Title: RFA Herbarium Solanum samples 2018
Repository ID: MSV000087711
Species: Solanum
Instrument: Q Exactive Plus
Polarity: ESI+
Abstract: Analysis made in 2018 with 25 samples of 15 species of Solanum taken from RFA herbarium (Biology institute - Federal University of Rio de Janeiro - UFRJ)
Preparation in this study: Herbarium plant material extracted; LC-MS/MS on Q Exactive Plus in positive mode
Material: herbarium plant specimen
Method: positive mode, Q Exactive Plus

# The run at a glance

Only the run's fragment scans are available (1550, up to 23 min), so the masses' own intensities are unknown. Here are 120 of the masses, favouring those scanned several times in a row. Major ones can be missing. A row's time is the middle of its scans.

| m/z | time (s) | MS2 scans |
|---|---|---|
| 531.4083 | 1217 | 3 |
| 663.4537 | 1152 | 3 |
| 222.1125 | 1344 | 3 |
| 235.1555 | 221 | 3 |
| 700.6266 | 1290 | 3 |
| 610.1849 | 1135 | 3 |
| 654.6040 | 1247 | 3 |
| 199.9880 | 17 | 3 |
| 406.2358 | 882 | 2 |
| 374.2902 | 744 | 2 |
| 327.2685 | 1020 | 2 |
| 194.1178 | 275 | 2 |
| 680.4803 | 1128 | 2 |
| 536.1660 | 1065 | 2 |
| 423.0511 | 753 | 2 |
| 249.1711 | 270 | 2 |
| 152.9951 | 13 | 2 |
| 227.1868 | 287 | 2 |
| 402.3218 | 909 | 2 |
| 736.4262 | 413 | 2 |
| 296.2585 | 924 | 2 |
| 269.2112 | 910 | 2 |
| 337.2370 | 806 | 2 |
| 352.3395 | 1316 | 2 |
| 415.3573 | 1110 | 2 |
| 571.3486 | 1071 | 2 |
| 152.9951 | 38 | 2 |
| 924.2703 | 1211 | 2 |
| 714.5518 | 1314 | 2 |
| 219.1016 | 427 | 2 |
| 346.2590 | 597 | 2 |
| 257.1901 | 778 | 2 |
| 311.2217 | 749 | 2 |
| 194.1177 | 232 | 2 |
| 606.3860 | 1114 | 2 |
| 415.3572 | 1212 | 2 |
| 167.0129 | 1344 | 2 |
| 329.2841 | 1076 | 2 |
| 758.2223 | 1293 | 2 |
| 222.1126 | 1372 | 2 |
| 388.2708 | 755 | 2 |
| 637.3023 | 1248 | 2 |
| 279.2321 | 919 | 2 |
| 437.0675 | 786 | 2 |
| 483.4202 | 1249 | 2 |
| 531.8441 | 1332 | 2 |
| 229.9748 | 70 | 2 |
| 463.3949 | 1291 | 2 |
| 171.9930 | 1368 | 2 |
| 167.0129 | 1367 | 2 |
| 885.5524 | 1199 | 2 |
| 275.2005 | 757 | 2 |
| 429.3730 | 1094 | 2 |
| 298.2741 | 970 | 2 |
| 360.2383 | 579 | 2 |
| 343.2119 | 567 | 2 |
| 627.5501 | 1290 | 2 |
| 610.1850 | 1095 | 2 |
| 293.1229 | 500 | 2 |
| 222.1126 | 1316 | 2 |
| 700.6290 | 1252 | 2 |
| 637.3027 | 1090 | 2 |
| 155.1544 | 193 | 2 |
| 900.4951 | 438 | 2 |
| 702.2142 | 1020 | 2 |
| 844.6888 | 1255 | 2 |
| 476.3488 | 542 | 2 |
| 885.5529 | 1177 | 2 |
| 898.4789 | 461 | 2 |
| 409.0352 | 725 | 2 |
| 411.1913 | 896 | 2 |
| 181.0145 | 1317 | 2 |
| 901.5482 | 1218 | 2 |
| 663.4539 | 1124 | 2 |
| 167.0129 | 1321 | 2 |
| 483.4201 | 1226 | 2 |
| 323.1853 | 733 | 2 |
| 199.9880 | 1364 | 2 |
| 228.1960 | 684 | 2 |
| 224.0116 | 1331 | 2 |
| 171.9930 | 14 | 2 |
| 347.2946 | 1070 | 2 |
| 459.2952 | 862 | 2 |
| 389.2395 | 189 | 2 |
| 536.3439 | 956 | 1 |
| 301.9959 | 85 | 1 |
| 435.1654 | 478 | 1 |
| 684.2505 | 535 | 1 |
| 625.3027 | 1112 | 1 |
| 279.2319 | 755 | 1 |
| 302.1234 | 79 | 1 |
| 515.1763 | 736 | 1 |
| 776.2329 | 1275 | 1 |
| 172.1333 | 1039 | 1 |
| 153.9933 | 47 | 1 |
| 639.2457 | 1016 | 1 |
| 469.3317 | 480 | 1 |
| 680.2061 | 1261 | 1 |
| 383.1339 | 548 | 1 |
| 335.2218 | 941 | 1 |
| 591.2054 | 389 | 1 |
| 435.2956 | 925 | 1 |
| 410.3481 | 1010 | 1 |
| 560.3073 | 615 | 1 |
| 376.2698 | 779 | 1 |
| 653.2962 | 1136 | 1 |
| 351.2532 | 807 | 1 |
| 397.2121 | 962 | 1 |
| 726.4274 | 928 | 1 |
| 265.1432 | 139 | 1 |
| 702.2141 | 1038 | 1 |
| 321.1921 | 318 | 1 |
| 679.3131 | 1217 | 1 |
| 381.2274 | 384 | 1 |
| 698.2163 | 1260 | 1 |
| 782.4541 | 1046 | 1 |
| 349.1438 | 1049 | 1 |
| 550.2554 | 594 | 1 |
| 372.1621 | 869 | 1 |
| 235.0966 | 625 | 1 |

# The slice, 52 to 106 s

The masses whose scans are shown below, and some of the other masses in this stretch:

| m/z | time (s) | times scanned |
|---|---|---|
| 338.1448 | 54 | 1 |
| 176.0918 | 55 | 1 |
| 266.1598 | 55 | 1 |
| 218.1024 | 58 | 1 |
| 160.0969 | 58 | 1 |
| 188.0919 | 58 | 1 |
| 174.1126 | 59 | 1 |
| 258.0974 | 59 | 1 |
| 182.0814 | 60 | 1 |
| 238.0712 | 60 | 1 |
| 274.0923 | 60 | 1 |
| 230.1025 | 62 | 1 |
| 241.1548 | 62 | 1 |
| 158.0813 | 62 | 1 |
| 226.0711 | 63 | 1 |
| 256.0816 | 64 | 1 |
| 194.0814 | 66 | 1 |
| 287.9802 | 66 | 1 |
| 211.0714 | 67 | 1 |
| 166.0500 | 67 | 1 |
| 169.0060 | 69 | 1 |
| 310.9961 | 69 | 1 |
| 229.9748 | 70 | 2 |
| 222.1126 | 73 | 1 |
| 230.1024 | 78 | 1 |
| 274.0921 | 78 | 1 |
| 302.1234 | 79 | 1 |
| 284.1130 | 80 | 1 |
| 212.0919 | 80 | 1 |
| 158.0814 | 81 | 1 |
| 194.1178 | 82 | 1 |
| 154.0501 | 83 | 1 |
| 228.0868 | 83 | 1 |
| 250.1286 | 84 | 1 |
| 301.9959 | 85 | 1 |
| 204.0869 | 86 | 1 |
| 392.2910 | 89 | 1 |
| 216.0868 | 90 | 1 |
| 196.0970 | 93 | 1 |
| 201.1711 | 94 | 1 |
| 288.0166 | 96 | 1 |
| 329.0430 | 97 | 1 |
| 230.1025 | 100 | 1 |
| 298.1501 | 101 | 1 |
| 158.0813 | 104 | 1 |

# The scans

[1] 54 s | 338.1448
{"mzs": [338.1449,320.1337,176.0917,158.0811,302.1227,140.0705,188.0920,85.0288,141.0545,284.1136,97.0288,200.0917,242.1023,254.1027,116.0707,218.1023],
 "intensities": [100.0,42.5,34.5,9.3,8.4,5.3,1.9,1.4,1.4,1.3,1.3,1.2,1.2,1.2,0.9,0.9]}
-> The ion is C13H24NO9+.
Fragment ions: 140.0705 C7H10NO2+ (C6H14O7 lost); 158.0811 C7H12NO3+ (C6H12O6 lost); 176.0917 C7H14NO4+ (C6H10O5 lost); 188.0920 C8H14NO4+ (C5H10O5 lost); 302.1227 C13H20NO7+ (2 H2O lost); 320.1337 C13H22NO8+ (H2O lost); 338.1449 precursor

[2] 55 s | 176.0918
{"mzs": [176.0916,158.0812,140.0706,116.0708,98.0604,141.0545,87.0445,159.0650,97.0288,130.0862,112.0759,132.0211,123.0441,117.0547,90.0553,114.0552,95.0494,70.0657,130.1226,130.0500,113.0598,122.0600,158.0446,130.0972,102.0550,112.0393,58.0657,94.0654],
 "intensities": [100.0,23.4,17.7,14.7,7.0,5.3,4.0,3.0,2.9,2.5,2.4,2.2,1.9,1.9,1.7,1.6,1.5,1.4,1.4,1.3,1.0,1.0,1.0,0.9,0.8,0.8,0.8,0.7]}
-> The ion is C7H14NO4+.
Fragment ions: 70.0657 C4H8N+ (C3H6O4 lost); 87.0445 C4H7O2+ (C3H7NO2 lost); 90.0553 C3H8NO2+ (C4H6O2 lost); 95.0494 C6H7O+; 97.0288 C5H5O2+; 98.0604 C5H8NO+ (C2H6O3 lost); 112.0759 C6H10NO+ (CH2O2 + H2O lost); 113.0598 C6H9O2+ (CH5NO2 lost); 114.0552 C5H8NO2+ (C2H6O2 lost); 116.0708 C5H10NO2+ (C2H4O2 lost); 117.0547 C5H9O3+ (C2H5NO lost); 122.0600 C7H8NO+ (3 H2O lost); 123.0441 C7H7O2+ (2 H2O + NH3 lost); 130.0500 C5H8NO3+ (C2H6O lost); 130.0862 C6H12NO2+ (CH2O2 lost); 140.0706 C7H10NO2+ (2 H2O lost); 141.0545 C7H9O3+ (H2O + NH3 lost); 158.0812 C7H12NO3+ (H2O lost); 159.0650 C7H11O4+ (NH3 lost); 176.0916 precursor

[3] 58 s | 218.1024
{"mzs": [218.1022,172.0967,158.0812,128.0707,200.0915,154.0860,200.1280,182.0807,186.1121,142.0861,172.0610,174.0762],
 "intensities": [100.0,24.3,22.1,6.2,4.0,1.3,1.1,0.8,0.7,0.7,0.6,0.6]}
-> Ion C9H16NO5+, likely [M+H]+ of C9H15NO5; structure open.
Possible structures (probability): CC(C(=O)O)N1CC(O)C(O)C(O)C1CO as [M+H-H2O]+: 0.07; O=C(O)C1CCC(O)C2C(O)C(O)CN12 as [M+H]+: 0.06; other: 0.87
Fragment ions: 128.0707 C6H10NO2+ (C3H6O3 lost); 154.0860 C8H12NO2+ (CH2O2 + H2O lost); 158.0812 C7H12NO3+ (C2H4O2 lost); 172.0967 C8H14NO3+ (CH2O2 lost); 200.0915 C9H14NO4+ (H2O lost); 218.1022 precursor

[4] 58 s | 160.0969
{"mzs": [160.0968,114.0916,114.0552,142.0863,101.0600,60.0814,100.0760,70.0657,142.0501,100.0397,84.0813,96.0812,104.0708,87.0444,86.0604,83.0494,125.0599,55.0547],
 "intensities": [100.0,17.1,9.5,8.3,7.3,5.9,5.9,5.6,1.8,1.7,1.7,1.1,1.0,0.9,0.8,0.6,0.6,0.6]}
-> Ion C7H14NO3+, likely [M+H]+ of C7H13NO3; structure open.
Fragment ions: 60.0814 C3H10N+ (C4H4O3 lost); 70.0657 C4H8N+ (C3H6O3 lost); 84.0813 C5H10N+ (C2H4O3 lost); 86.0604 C4H8NO+ (C3H6O2 lost); 87.0444 C4H7O2+ (C3H7NO lost); 96.0812 C6H10N+ (CH2O2 + H2O lost); 100.0397 C4H6NO2+ (C3H8O lost); 100.0760 C5H10NO+ (C2H4O2 lost); 101.0600 C5H9O2+ (C2H5NO lost); 104.0708 C4H10NO2+ (C3H4O lost); 114.0552 C5H8NO2+ (C2H6O lost); 114.0916 C6H12NO+ (CH2O2 lost); 142.0863 C7H12NO2+ (H2O lost); 160.0968 precursor

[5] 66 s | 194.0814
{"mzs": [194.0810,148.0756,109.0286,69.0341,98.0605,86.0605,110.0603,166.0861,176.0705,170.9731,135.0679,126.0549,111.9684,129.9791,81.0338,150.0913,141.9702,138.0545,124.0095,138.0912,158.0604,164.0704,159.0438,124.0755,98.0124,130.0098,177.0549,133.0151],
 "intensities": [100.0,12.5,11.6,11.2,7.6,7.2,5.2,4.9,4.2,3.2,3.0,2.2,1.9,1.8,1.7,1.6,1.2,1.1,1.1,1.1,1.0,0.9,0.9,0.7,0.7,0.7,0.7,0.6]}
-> Ion C10H12NO3+, likely [M+H]+ of C10H11NO3; structure open.
Possible structures for C10H11NO3 [M+H]+ (probability): O=C1CCCN1c1cc(O)ccc1O (in silico): 0.17; other: 0.83
Fragment ions: 69.0341 C4H5O+ (C6H7NO2 lost); 81.0338 C5H5O+ (C5H7NO2 lost); 86.0605 C4H8NO+ (C6H4O2 lost); 98.0605 C5H8NO+ (C5H4O2 lost); 109.0286 C6H5O2+ (C4H7NO lost); 110.0603 C6H8NO+ (C4H4O2 lost); 124.0755 C7H10NO+ (C3H2O2 lost); 126.0549 C6H8NO2+ (C4H4O lost); 135.0679 C8H9NO+•; 138.0545 C7H8NO2+ (C3H4O lost); 138.0912 C8H12NO+ (C2O2 lost); 148.0756 C9H10NO+ (CH2O2 lost); 150.0913 C9H12NO+ (CO2 lost); 158.0604 C10H8NO+ (2 H2O lost); 159.0438 C10H7O2+ (H2O + NH3 lost); 164.0704 C9H10NO2+ (CH2O lost); 166.0861 C9H12NO2+ (CO lost); 176.0705 C10H10NO2+ (H2O lost); 177.0549 C10H9O3+ (NH3 lost); 194.0810 precursor

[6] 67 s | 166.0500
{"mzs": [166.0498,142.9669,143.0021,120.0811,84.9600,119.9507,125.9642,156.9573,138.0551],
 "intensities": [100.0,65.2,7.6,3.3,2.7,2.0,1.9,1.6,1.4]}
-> Tentative composition C8H8NO3+. The call may need more than this one scan.

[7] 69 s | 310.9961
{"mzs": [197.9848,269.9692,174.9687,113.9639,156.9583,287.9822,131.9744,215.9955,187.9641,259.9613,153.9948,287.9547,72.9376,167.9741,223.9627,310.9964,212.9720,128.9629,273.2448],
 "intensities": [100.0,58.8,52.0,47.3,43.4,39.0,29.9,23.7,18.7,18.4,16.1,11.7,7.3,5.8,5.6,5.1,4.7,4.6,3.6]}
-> Reads as inorganic or metal-containing ion.

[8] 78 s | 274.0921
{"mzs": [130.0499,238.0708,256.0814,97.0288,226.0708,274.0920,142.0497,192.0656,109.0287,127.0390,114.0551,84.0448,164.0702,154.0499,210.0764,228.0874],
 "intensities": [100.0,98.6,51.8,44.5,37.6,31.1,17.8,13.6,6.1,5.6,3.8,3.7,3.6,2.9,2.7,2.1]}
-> The ion is C11H16NO7+.
Possible structures for C11H17NO8 [M+H-H2O]+ (probability): N-Fructosyl pyroglutamate, O=C(O)C1CCC(=O)N1CC1(O)OC(CO)C(O)C1O: 0.12; O=C(O)C1CCC(=O)N1CC1(O)OCC(O)C(O)C1O: 0.07; O=C(CN1C(=O)CCC1C(=O)O)C(O)C(O)C(O)CO: 0.04; other: 0.77
Fragment ions: 97.0288 C5H5O2+ (C6H11NO5 lost); 109.0287 C6H5O2+ (C5H11NO5 lost); 127.0390 C6H7O3+ (C5H9NO4 lost); 130.0499 C5H8NO3+ (C6H8O4 lost); 142.0497 C6H8NO3+ (C5H8O4 lost); 192.0656 C10H10NO3+; 226.0708 C10H12NO5+ (CH4O2 lost); 238.0708 C11H12NO5+ (2 H2O lost); 256.0814 C11H14NO6+ (H2O lost); 274.0920 precursor

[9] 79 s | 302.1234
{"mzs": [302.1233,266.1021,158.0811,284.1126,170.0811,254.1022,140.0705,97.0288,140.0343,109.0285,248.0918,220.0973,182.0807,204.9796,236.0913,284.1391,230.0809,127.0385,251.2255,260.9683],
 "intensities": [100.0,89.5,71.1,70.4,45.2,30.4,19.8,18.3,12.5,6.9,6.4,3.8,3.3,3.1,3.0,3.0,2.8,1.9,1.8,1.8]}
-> Tentative composition C13H20NO7+.
Fragment ions: 97.0288 C5H5O2+; 109.0285 C6H5O2+ (C7H15NO5 lost); 140.0343 C6H6NO3+ (C7H14O4 lost); 140.0705 C7H10NO2+ (C6H10O5 lost); 158.0811 C7H12NO3+ (C6H8O4 lost); 170.0811 C8H12NO3+ (C5H8O4 lost); 220.0973 C12H14NO3+; 248.0918 C13H14NO4+ (3 H2O lost); 254.1022 C12H16NO5+ (CH4O2 lost); 266.1021 C13H16NO5+ (2 H2O lost); 284.1126 C13H18NO6+ (H2O lost); 302.1233 precursor

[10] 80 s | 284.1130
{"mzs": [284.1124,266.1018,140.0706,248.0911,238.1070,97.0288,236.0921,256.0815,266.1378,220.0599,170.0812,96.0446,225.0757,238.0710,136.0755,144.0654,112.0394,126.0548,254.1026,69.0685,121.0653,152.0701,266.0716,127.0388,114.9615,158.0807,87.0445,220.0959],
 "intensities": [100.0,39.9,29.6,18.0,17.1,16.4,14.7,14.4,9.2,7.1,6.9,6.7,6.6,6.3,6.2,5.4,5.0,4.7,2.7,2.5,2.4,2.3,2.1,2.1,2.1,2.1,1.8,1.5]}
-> The ion is C13H18NO6+.
Fragment ions: 87.0445 C4H7O2+ (C9H11NO4 lost); 96.0446 C5H6NO+ (C8H12O5 lost); 97.0288 C5H5O2+ (C8H13NO4 lost); 112.0394 C5H6NO2+ (C8H12O4 lost); 121.0653 C8H9O+ (C5H9NO5 lost); 126.0548 C6H8NO2+ (C7H10O4 lost); 127.0388 C6H7O3+ (C7H11NO3 lost); 136.0755 C8H10NO+ (C5H8O5 lost); 140.0706 C7H10NO2+ (C6H8O4 lost); 144.0654 C6H10NO3+ (C7H8O3 lost); 152.0701 C8H10NO2+ (C5H8O4 lost); 158.0807 C7H12NO3+ (C6H6O3 lost); 170.0812 C8H12NO3+ (C5H6O3 lost); 220.0599 C11H10NO4+; 225.0757 C11H13O5+ (C2H5NO lost); 236.0921 C12H14NO4+ (CH4O2 lost); 238.0710 C11H12NO5+ (C2H6O lost); 238.1070 C12H16NO4+ (CH2O2 lost); 248.0911 C13H14NO4+ (2 H2O lost); 254.1026 C12H16NO5+ (CH2O lost); 256.0815 C11H14NO6+ (C2H4 lost); 266.1018 C13H16NO5+ (H2O lost); 284.1124 precursor

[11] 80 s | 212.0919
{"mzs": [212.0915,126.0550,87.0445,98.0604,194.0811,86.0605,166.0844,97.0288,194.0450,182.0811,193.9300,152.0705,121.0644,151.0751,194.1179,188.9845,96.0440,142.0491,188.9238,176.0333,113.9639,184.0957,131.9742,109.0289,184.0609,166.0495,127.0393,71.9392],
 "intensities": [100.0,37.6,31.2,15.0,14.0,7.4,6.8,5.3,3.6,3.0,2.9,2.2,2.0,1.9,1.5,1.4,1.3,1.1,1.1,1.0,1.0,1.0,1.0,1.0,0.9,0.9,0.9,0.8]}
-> The ion is C10H14NO4+.
Fragment ions: 86.0605 C4H8NO+ (C6H6O3 lost); 87.0445 C4H7O2+ (C6H7NO2 lost); 97.0288 C5H5O2+ (C5H9NO2 lost); 98.0604 C5H8NO+ (C5H6O3 lost); 121.0644 C8H9O+ (C2H5NO3 lost); 126.0550 C6H8NO2+ (C4H6O2 lost); 151.0751 C9H11O2+ (CH3NO2 lost); 152.0705 C8H10NO2+ (C2H4O2 lost); 182.0811 C9H12NO3+ (CH2O lost); 194.0811 C10H12NO3+ (H2O lost); 212.0915 precursor

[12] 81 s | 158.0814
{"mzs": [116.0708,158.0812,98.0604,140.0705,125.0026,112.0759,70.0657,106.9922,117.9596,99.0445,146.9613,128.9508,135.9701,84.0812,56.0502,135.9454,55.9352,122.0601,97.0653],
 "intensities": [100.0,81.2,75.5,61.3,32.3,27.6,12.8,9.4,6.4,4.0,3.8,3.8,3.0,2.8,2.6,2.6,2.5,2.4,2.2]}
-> The ion is C7H12NO3+.
Possible structures for C7H11NO3 [M+H]+ (probability): N-acetylproline, CC(=O)N1CCCC1C(=O)O: 0.16; 1-acetylpyrrolidine-3-carboxylic acid, CC(=O)N1CCC(C(=O)O)C1: 0.05; other: 0.79
Fragment ions: 70.0657 C4H8N+ (C3H4O3 lost); 98.0604 C5H8NO+ (C2H4O2 lost); 99.0445 C5H7O2+ (C2H5NO lost); 112.0759 C6H10NO+ (CH2O2 lost); 116.0708 C5H10NO2+ (C2H2O lost); 140.0705 C7H10NO2+ (H2O lost); 158.0812 precursor

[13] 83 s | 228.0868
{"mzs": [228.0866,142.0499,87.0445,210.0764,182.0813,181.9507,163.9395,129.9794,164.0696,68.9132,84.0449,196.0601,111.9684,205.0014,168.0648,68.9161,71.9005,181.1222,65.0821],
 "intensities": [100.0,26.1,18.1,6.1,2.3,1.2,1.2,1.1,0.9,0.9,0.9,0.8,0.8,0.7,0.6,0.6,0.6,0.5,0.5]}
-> Ion C10H14NO5+, likely [M+H]+ of C10H13NO5; structure open.
Fragment ions: 87.0445 C4H7O2+ (C6H7NO3 lost); 142.0499 C6H8NO3+ (C4H6O2 lost); 182.0813 C9H12NO3+ (CH2O2 lost); 210.0764 C10H12NO4+ (H2O lost); 228.0866 precursor

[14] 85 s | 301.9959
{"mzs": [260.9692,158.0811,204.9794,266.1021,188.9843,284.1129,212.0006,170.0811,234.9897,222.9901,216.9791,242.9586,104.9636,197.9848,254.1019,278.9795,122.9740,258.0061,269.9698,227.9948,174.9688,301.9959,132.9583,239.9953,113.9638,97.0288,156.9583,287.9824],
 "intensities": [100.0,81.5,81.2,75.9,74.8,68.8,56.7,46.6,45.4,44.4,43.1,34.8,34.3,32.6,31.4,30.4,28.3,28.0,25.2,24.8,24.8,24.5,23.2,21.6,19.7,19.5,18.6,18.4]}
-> Precursor loses CH4O to 269.9698, CO2 to 258.0061, C2H2O3 to 227.9948. Small ions: 97.0288 C5H5O2+.

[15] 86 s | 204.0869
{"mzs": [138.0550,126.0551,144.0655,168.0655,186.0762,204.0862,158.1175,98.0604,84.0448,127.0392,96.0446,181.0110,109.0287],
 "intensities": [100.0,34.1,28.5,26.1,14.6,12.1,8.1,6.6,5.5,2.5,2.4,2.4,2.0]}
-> The ion is C8H14NO5+. May be an in-source fragment.
Fragment ions: 84.0448 C4H6NO+ (C4H8O4 lost); 98.0604 C5H8NO+ (C3H6O4 lost); 126.0551 C6H8NO2+ (C2H6O3 lost); 138.0550 C7H8NO2+; 144.0655 C6H10NO3+ (C2H4O2 lost); 168.0655 C8H10NO3+ (2 H2O lost); 186.0762 C8H12NO4+ (H2O lost); 204.0862 precursor

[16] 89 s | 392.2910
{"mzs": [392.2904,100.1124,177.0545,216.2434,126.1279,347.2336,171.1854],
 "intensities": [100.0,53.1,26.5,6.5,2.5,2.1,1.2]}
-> Ion C22H38N3O3+, likely [M+H]+ of C22H37N3O3; structure open.
Possible structures for C22H37N3O3 [M+H]+ (probability): COc1cc(C=CC(=O)N(CCCCN(C)C)CCCCN(C)C)ccc1O (in silico): 0.21; other: 0.79
Fragment ions: 100.1124 C6H14N+; 126.1279 C8H16N+; 177.0545 C10H9O3+; 216.2434 C12H30N3+ (C10H8O3 lost); 392.2904 precursor

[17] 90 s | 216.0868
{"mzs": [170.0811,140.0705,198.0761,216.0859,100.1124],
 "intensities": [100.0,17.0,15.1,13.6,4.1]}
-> Ion C9H14NO5+, likely [M+H]+ of C9H13NO5; structure open.
Fragment ions: 100.1124 C6H14N+ (C3O5 lost); 140.0705 C7H10NO2+ (C2H4O3 lost); 170.0811 C8H12NO3+ (CH2O2 lost); 198.0761 C9H12NO4+ (H2O lost); 216.0859 precursor

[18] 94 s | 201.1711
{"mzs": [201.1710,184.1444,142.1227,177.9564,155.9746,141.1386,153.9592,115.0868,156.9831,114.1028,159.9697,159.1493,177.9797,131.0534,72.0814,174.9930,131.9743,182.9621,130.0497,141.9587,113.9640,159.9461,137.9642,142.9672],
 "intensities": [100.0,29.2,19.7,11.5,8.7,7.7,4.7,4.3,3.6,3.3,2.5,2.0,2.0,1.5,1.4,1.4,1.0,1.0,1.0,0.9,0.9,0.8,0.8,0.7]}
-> Tentative composition C9H21N4O+. The call may need more than this one scan.
Possible structures for C9H20N4O [M+H]+ (probability): N-[4-(diaminomethylideneamino)butyl]butanamide, CCCC(=O)NCCCCNC(=N)N: 0.15; other: 0.85
Fragment ions: 72.0814 C4H10N+ (C5H11N3O lost); 114.1028 C5H12N3+ (C4H9NO lost); 115.0868 C5H11N2O+ (C4H10N2 lost); 141.1386 C8H17N2+ (CH4N2O lost); 142.1227 C8H16NO+ (CH5N3 lost); 159.1493 C8H19N2O+ (CH2N2 lost); 184.1444 C9H18N3O+ (NH3 lost); 201.1710 precursor

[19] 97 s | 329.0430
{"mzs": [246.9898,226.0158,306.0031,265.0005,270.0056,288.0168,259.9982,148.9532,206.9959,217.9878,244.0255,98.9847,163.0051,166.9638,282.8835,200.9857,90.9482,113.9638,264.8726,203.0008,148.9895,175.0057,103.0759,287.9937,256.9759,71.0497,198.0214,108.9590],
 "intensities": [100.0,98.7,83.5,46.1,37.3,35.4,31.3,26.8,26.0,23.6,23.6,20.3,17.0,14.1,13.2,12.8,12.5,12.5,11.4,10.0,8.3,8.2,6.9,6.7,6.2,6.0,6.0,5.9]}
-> Likely iron adduct ion: FeC11H17N2O6+.

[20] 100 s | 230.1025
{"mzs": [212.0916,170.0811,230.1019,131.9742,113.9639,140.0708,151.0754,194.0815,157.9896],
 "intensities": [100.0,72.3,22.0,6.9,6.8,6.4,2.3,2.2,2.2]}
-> The ion is C10H16NO5+.
Fragment ions: 140.0708 C7H10NO2+ (C3H6O3 lost); 170.0811 C8H12NO3+ (C2H4O2 lost); 212.0916 C10H14NO4+ (H2O lost); 230.1019 precursor

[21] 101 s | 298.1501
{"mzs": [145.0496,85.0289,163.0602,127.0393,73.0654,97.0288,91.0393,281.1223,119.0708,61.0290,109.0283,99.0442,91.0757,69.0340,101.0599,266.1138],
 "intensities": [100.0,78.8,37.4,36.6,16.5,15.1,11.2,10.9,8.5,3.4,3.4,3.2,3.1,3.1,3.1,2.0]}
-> Ion C11H24NO8+, likely [M+NH4]+ of C11H20O8; structure open.
Fragment ions: 73.0654 C4H9O+; 85.0289 C4H5O2+; 91.0393 C3H7O3+; 97.0288 C5H5O2+; 119.0708 C5H11O3+ (C6H13NO5 lost); 127.0393 C6H7O3+; 145.0496 C6H9O4+; 163.0602 C6H11O5+ (C5H13NO3 lost)

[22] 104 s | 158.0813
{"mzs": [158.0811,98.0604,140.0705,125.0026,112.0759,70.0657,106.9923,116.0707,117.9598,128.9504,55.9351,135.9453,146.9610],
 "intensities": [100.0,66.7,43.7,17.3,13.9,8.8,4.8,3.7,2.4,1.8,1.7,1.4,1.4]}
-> Ion C7H12NO3+, likely [M+H]+ of C7H11NO3; structure open.
Fragment ions: 70.0657 C4H8N+ (C3H4O3 lost); 98.0604 C5H8NO+ (C2H4O2 lost); 112.0759 C6H10NO+ (CH2O2 lost); 116.0707 C5H10NO2+ (C2H2O lost); 140.0705 C7H10NO2+ (H2O lost); 158.0811 precursor

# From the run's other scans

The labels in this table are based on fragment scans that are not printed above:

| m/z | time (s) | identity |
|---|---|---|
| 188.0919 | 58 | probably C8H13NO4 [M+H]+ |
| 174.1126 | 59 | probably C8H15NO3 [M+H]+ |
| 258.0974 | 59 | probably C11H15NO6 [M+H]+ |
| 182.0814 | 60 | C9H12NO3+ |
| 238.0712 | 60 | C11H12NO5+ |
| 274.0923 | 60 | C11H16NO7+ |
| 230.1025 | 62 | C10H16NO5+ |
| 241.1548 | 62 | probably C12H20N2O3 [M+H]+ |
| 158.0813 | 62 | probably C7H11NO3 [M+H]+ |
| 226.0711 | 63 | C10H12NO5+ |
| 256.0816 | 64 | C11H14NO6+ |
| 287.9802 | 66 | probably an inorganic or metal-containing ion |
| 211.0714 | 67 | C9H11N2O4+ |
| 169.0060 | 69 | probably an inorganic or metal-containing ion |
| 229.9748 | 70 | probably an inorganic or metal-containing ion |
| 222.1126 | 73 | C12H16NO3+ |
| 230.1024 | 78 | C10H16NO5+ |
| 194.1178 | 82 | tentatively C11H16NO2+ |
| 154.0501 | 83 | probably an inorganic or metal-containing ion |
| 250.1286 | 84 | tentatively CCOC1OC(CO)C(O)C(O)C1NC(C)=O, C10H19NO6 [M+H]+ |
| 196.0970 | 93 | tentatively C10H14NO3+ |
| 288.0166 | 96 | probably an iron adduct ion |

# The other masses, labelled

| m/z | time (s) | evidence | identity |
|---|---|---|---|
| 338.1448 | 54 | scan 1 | C13H24NO9+ |
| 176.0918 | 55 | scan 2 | C7H14NO4+ |
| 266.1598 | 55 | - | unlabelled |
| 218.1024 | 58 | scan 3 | probably C9H15NO5 [M+H]+ |
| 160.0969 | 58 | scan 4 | probably C7H13NO3 [M+H]+ |
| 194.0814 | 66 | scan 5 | probably C10H11NO3 [M+H]+ |
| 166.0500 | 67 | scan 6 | tentatively C8H8NO3+ |
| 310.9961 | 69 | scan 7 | probably an inorganic or metal-containing ion |
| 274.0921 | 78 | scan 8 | C11H16NO7+ |
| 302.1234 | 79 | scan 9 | tentatively C13H20NO7+ |
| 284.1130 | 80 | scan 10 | C13H18NO6+ |
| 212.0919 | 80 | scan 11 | C10H14NO4+ |
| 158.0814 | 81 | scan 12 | C7H12NO3+ |
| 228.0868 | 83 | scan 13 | probably C10H13NO5 [M+H]+ |
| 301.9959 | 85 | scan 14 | unlabelled |
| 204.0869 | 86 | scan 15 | C8H14NO5+ |
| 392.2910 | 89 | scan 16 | probably C22H37N3O3 [M+H]+ |
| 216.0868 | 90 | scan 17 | probably C9H13NO5 [M+H]+ |
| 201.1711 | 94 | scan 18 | tentatively C9H21N4O+ |
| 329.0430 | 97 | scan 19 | probably an iron adduct ion |
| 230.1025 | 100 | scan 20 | C10H16NO5+ |
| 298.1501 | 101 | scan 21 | probably C11H20O8 [M+NH4]+ |
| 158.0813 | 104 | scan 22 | probably C7H11NO3 [M+H]+ |